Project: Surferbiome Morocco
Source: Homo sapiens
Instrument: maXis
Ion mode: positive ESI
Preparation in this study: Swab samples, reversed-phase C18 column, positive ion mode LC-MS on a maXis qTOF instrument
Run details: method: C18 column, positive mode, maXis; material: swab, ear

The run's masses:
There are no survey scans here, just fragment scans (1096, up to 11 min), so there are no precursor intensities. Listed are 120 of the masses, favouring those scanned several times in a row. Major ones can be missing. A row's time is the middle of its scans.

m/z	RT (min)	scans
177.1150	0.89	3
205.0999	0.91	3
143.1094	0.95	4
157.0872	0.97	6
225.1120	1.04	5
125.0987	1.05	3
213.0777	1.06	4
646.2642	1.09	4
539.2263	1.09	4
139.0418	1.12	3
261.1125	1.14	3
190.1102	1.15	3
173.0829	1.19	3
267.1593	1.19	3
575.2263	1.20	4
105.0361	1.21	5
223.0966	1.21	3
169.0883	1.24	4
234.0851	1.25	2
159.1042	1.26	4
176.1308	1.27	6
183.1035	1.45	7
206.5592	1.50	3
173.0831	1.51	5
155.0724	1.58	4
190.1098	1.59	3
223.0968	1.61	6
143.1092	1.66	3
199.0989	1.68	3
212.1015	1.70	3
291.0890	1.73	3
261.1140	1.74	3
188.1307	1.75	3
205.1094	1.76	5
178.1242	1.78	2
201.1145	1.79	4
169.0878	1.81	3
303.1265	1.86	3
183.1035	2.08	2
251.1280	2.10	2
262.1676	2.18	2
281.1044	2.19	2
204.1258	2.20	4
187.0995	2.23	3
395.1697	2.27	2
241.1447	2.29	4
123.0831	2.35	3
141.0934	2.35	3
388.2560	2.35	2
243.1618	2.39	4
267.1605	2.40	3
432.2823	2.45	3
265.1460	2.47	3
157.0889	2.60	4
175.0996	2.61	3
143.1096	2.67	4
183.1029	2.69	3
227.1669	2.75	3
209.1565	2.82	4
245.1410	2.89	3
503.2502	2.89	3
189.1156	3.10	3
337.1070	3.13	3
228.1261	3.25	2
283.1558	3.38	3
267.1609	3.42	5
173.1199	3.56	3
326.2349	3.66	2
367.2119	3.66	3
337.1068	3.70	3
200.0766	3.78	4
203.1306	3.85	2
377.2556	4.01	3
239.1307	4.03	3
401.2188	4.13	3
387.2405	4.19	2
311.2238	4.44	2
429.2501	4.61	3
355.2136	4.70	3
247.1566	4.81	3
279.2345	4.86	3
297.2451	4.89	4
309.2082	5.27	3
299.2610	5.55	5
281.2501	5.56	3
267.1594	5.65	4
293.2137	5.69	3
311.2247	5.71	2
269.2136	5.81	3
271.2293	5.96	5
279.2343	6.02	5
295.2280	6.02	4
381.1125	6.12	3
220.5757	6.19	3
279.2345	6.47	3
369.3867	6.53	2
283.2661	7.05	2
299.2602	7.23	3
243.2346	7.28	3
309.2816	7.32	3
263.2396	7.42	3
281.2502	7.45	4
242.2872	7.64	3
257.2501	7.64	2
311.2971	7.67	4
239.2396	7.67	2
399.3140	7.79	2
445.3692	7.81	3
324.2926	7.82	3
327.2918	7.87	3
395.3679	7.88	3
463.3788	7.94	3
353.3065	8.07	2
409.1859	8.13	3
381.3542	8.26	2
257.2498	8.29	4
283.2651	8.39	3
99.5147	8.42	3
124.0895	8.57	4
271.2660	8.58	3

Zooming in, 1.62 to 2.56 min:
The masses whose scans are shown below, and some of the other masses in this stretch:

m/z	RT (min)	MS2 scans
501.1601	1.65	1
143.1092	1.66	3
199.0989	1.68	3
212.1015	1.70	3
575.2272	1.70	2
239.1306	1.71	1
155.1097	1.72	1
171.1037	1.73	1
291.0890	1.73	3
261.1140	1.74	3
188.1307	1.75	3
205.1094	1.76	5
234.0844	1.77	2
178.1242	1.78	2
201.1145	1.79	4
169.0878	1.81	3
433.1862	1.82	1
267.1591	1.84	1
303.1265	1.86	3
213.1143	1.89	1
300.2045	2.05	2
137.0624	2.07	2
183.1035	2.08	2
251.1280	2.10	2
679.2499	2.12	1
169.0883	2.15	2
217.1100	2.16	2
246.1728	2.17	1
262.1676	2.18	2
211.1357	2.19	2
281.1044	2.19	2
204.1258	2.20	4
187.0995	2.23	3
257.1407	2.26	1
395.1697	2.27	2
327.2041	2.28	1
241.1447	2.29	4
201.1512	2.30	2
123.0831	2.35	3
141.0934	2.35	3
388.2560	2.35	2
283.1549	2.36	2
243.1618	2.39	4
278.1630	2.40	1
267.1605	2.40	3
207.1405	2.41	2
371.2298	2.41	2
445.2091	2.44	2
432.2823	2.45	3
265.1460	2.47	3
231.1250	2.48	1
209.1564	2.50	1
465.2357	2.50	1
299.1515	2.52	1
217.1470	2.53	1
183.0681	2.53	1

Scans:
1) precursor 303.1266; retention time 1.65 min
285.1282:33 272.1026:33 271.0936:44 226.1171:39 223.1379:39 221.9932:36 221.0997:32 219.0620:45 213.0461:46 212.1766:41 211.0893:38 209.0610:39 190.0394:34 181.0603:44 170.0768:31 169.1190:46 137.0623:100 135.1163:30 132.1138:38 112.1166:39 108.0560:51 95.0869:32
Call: Tentative composition C17H19O5+. A better scan would help confirm this. Much of the strong signal is not assigned to this ion.

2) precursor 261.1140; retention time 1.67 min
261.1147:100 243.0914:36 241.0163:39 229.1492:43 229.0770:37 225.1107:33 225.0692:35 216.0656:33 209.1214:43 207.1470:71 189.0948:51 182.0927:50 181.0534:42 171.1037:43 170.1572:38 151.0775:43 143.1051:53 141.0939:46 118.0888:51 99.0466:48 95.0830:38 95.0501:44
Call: Tentative composition C13H18NaO4+. This ion alone may not settle the call. Much of the strong signal is not assigned to this ion.

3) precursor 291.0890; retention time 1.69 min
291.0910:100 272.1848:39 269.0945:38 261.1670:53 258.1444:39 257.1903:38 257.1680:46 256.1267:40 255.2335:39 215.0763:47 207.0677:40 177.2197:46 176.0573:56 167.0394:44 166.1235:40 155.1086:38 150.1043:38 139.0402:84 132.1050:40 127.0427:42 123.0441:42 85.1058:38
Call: Tentative composition C15H15O6+. A better scan would help confirm this. Much of the strong signal is not assigned to this ion.

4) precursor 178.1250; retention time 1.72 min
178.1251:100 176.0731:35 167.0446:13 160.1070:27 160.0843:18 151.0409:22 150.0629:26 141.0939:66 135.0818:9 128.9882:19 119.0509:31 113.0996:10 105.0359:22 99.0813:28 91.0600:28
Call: Tentative composition C11H16NO+. A better scan would help confirm this. Much of the strong signal is not assigned to this ion.

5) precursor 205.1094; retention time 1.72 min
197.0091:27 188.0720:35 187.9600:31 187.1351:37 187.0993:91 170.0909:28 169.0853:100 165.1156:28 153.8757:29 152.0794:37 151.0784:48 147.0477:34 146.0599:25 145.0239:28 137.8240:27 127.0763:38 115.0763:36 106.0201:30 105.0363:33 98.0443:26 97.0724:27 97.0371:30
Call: Tentative composition C9H17O5+. A better scan would help confirm this. Much of the strong signal is not assigned to this ion.

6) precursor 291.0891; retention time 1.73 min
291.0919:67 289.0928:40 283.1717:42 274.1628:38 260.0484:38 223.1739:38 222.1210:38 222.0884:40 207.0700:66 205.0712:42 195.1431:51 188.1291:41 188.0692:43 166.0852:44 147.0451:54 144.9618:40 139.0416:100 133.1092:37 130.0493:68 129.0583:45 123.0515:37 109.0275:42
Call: Composition C15H15O6+; not identified further. A better scan would help confirm this. Much of the strong signal is not assigned to this ion.

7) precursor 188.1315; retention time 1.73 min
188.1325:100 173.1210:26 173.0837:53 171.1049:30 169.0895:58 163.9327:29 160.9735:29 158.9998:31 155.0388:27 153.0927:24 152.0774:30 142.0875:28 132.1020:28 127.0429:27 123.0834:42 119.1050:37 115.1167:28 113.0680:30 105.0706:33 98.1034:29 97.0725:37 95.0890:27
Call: Mass differences fit NH3 to 171.1049. No formula scored well. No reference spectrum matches.

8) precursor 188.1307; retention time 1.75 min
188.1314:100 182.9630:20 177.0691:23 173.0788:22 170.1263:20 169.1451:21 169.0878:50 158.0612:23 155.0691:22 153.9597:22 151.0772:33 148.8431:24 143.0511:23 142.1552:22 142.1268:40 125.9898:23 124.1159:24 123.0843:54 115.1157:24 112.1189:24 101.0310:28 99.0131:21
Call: Composition C9H18NO3+; not identified further. A better scan would help confirm this. Much of the strong signal is not assigned to this ion.

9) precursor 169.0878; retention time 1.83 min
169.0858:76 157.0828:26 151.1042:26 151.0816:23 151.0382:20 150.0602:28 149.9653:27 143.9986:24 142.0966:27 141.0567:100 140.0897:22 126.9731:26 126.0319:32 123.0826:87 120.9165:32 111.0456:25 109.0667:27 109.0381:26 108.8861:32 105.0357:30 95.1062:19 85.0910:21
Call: Likely formula C9H12O3 ([M+H]+, ion C9H13O3+).

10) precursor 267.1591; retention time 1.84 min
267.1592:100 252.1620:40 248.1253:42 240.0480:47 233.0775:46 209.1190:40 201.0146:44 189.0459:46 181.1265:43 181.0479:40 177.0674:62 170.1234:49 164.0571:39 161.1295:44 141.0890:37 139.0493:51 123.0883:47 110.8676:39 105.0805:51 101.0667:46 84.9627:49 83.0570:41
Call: Tentative composition C15H23O4+. A better scan would help confirm this. Much of the strong signal is not assigned to this ion.

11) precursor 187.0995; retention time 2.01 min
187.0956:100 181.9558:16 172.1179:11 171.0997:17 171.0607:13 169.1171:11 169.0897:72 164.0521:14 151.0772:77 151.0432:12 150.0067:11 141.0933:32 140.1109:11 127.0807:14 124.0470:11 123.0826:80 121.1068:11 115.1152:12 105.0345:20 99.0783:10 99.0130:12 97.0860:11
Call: Mass differences fit H2O to 169.0897, 2 H2O to 151.0772, CH2O2 to 141.0933, CH2O2 + H2O to 123.0826. No formula scored well. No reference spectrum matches.

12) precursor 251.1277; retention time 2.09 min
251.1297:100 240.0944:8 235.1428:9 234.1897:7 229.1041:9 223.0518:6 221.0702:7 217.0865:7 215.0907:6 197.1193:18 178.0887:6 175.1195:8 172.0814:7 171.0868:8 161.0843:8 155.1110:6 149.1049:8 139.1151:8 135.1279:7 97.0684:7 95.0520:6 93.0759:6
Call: Tentative composition C12H20NaO4+. This ion alone may not settle the call.

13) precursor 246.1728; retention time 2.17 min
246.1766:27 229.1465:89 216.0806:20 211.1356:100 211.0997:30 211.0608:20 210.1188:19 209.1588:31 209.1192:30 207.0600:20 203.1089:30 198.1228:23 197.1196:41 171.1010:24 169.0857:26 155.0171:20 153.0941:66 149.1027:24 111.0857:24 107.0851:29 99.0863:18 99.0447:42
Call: Tentative composition C12H24NO4+.

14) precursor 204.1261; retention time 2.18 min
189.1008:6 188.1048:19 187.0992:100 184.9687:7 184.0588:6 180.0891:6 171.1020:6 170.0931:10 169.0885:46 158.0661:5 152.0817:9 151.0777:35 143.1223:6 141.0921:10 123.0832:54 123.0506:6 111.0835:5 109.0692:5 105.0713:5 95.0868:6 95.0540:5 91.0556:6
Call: Likely formula C9H14O4 ([M+NH4]+, ion C9H18NO4+). Confidence 0.93.
Assigned peaks:
  m/z 187.0992 C9H15O4+
  m/z 169.0885 C9H13O3+
  m/z 151.0777 C9H11O2+
  m/z 141.0921 C8H13O2+
  m/z 123.0832 C8H11O+
  m/z 105.0713 C8H9+
  m/z 95.0868 C7H11+
  m/z 91.0556 C7H7+

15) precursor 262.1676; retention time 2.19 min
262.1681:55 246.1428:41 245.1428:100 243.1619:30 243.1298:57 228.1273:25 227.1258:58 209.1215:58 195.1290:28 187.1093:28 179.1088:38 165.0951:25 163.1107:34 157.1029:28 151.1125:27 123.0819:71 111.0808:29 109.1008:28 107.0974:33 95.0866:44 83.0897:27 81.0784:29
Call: Tentative composition C12H24NO5+. A better scan would help confirm this.

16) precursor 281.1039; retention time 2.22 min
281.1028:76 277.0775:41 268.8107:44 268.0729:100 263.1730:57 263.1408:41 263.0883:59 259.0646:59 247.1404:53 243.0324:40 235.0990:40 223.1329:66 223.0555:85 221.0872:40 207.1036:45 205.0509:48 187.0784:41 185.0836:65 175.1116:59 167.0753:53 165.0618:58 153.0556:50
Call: Tentative composition C14H17O6+. The call may need more than this one scan. Much of the strong signal is not assigned to this ion.

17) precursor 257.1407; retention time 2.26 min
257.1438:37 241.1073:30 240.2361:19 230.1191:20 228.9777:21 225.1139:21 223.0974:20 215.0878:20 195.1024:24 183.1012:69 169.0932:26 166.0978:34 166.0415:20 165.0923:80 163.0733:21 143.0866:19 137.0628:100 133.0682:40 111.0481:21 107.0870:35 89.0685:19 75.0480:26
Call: Tentative composition C13H21O5+. A better scan would help confirm this.

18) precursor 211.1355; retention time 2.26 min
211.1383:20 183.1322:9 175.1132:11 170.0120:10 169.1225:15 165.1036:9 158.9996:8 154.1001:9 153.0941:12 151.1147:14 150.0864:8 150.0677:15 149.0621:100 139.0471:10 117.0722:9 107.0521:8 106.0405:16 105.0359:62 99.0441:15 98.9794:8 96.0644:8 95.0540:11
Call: Tentative composition C12H19O3+. Confidence 0.87.
Assigned peaks:
  m/z 175.1132 C12H15O+
  m/z 169.1225 C10H17O2+
  m/z 151.1147 C10H15O+
  m/z 149.0621 C9H9O2+
  m/z 117.0722 C9H9+
  m/z 105.0359 C7H5O+
  m/z 99.0441 C5H7O2+

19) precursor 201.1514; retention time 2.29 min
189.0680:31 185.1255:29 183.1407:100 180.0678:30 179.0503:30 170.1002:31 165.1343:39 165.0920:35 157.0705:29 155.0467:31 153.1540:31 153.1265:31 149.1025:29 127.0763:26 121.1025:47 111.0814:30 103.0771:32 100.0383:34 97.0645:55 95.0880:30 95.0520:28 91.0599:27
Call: Tentative composition C11H21O3+. A better scan would help confirm this. Much of the strong signal is not assigned to this ion.

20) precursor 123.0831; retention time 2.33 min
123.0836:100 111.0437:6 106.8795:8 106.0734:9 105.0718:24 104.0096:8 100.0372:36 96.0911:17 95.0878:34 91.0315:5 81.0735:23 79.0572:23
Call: Mass differences fit H2O to 105.0718, CO to 95.0878, C2H2O to 81.0735. By mass alone: 95.0878 C7H11+. No formula scored well. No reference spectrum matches.

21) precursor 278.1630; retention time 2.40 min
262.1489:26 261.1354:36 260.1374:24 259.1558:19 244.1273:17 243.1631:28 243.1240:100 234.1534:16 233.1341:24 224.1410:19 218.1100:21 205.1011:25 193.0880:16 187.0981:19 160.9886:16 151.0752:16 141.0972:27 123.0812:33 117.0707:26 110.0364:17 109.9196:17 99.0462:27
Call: Mass differences fit NH3 to 261.1354, C3H9NO2 to 187.0981. By mass alone: 99.0462 C5H7O2+. Candidate ion formulas, none certain: C12H24NO6+ 0.36. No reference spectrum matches.

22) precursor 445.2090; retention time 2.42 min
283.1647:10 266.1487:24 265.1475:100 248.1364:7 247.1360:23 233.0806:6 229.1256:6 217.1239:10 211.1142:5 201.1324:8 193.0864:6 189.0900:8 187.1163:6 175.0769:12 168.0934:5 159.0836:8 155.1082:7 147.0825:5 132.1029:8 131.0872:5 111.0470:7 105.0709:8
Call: [M+H]+ of C21H32O10; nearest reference CC(C=CC1(O)C2(C)COC1(C)CC(OC1OC(CO)C(O)C(O)C1O)C2)=CC(=O)O, or a close isomer.
Assigned peaks:
  m/z 265.1475 C15H21O4+
  m/z 247.1360 C15H19O3+
  m/z 229.1256 C15H17O2+
  m/z 217.1239 C14H17O2+
  m/z 211.1142 C15H15O+
  m/z 193.0864 C11H13O3+
  m/z 175.0769 C11H11O2+
  m/z 147.0825 C10H11O+
  m/z 131.0872 C10H11+
  m/z 105.0709 C8H9+

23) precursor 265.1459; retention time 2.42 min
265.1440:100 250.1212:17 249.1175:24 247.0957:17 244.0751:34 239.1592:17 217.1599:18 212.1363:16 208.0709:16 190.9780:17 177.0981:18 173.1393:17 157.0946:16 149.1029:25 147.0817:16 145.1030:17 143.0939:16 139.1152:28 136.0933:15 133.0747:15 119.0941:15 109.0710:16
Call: Tentative composition C15H21O4+. A better scan would help confirm this. Much of the strong signal is not assigned to this ion.

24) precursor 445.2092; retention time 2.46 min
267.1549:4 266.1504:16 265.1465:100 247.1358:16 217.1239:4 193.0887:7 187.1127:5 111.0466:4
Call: Level 3: C21H32O10 | [M+H]+ | CC(C=CC1(O)C2(C)COC1(C)CC(OC1OC(CO)C(O)C(O)C1O)C2)=CC(=O)O or isomer.
Assigned peaks:
  m/z 265.1465 C15H21O4+
  m/z 247.1358 C15H19O3+
  m/z 217.1239 C14H17O2+
  m/z 193.0887 C11H13O3+
  m/z 187.1127 C13H15O+
  m/z 111.0466 C6H7O2+

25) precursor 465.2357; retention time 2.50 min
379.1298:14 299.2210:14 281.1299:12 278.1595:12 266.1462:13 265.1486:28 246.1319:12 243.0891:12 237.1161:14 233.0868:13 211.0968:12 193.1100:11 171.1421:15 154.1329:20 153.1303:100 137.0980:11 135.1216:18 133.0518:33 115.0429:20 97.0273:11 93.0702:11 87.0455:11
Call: Tentative composition C21H37O11+. Confidence 0.82.
Assigned peaks:
  m/z 379.1298 C15H23O11+
  m/z 243.0891 C11H15O6+
  m/z 237.1161 C13H17O4+
  m/z 211.0968 C11H15O4+
  m/z 193.1100 C8H17O5+
  m/z 153.1303 C10H17O+
  m/z 137.0980 C9H13O+
  m/z 133.0518 C5H9O4+
  m/z 93.0702 C7H9+
  m/z 87.0455 C4H7O2+

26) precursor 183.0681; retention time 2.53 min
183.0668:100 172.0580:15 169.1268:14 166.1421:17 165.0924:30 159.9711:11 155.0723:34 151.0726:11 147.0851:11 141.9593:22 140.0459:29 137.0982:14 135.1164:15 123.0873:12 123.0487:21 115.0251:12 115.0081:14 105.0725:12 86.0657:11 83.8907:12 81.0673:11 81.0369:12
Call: Tentative composition C9H11O4+. Much of the strong signal is not assigned to this ion.

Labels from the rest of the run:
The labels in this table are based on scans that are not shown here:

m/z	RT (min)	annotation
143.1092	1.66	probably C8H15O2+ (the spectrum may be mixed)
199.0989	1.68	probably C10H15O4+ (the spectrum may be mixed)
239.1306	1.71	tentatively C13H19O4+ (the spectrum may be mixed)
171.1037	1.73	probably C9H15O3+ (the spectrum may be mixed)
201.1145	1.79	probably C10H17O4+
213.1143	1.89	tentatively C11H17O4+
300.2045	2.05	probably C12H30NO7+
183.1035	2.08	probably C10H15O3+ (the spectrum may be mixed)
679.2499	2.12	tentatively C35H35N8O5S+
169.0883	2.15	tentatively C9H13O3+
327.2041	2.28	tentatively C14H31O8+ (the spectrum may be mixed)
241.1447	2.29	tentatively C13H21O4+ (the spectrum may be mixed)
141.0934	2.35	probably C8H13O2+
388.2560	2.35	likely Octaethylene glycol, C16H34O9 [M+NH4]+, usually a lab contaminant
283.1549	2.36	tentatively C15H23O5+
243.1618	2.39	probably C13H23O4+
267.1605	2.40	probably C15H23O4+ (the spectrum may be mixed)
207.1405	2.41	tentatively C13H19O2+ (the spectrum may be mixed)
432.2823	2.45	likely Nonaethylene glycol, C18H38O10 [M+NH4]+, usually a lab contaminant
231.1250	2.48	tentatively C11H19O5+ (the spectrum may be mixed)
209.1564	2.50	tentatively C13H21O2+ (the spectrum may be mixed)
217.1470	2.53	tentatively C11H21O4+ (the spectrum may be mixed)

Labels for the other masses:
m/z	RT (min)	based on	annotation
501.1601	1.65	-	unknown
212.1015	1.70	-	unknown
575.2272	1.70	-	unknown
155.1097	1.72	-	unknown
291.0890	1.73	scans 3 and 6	tentatively C15H15O6+ (the spectrum may be mixed)
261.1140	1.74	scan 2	tentatively C13H18NaO4+ (the spectrum may be mixed)
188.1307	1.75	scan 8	probably C9H18NO3+ (the spectrum may be mixed)
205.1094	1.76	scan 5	tentatively C9H17O5+ (the spectrum may be mixed)
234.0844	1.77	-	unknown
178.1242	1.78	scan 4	tentatively C11H16NO+ (the spectrum may be mixed)
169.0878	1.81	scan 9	probably C9H12O3 [M+H]+
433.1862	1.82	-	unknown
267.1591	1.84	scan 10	tentatively C15H23O4+ (the spectrum may be mixed)
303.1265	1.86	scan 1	tentatively C17H19O5+ (the spectrum may be mixed)
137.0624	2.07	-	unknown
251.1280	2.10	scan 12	tentatively C12H20NaO4+
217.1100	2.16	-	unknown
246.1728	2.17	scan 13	tentatively C12H24NO4+
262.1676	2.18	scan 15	tentatively C12H24NO5+
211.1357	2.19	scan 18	tentatively C12H19O3+
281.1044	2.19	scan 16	tentatively C14H17O6+ (the spectrum may be mixed)
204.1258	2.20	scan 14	probably C9H14O4 [M+NH4]+
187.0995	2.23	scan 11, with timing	probably [M+H]+ of the molecule that gives 204.1258 (C9H14O4)
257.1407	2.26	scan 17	tentatively C13H21O5+
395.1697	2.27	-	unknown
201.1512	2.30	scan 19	tentatively C11H21O3+ (the spectrum may be mixed)
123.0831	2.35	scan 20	unknown
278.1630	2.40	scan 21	unknown
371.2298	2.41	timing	probably [M+H]+ of the molecule that gives 388.2560 (likely Octaethylene glycol), usually a lab contaminant
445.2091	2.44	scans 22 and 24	tentatively CC(C=CC1(O)C2(C)COC1(C)CC(OC1OC(CO)C(O)C(O)C1O)C2)=CC(=O)O or an isomer, C21H32O10 [M+H]+
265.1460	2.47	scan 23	tentatively C15H21O4+ (the spectrum may be mixed)
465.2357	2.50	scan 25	tentatively C21H37O11+
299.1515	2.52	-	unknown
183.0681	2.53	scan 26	tentatively C9H11O4+ (the spectrum may be mixed)

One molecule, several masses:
- At 2.20 min, 2 masses probably come from one molecule, C9H14O4: 204.1258 [M+NH4]+ and 187.0995 [M+H]+.
- At 2.35 min, 2 masses probably come from one molecule, likely Octaethylene glycol (C16H34O9), usually a lab contaminant: 388.2560 [M+NH4]+ and 371.2298 [M+H]+.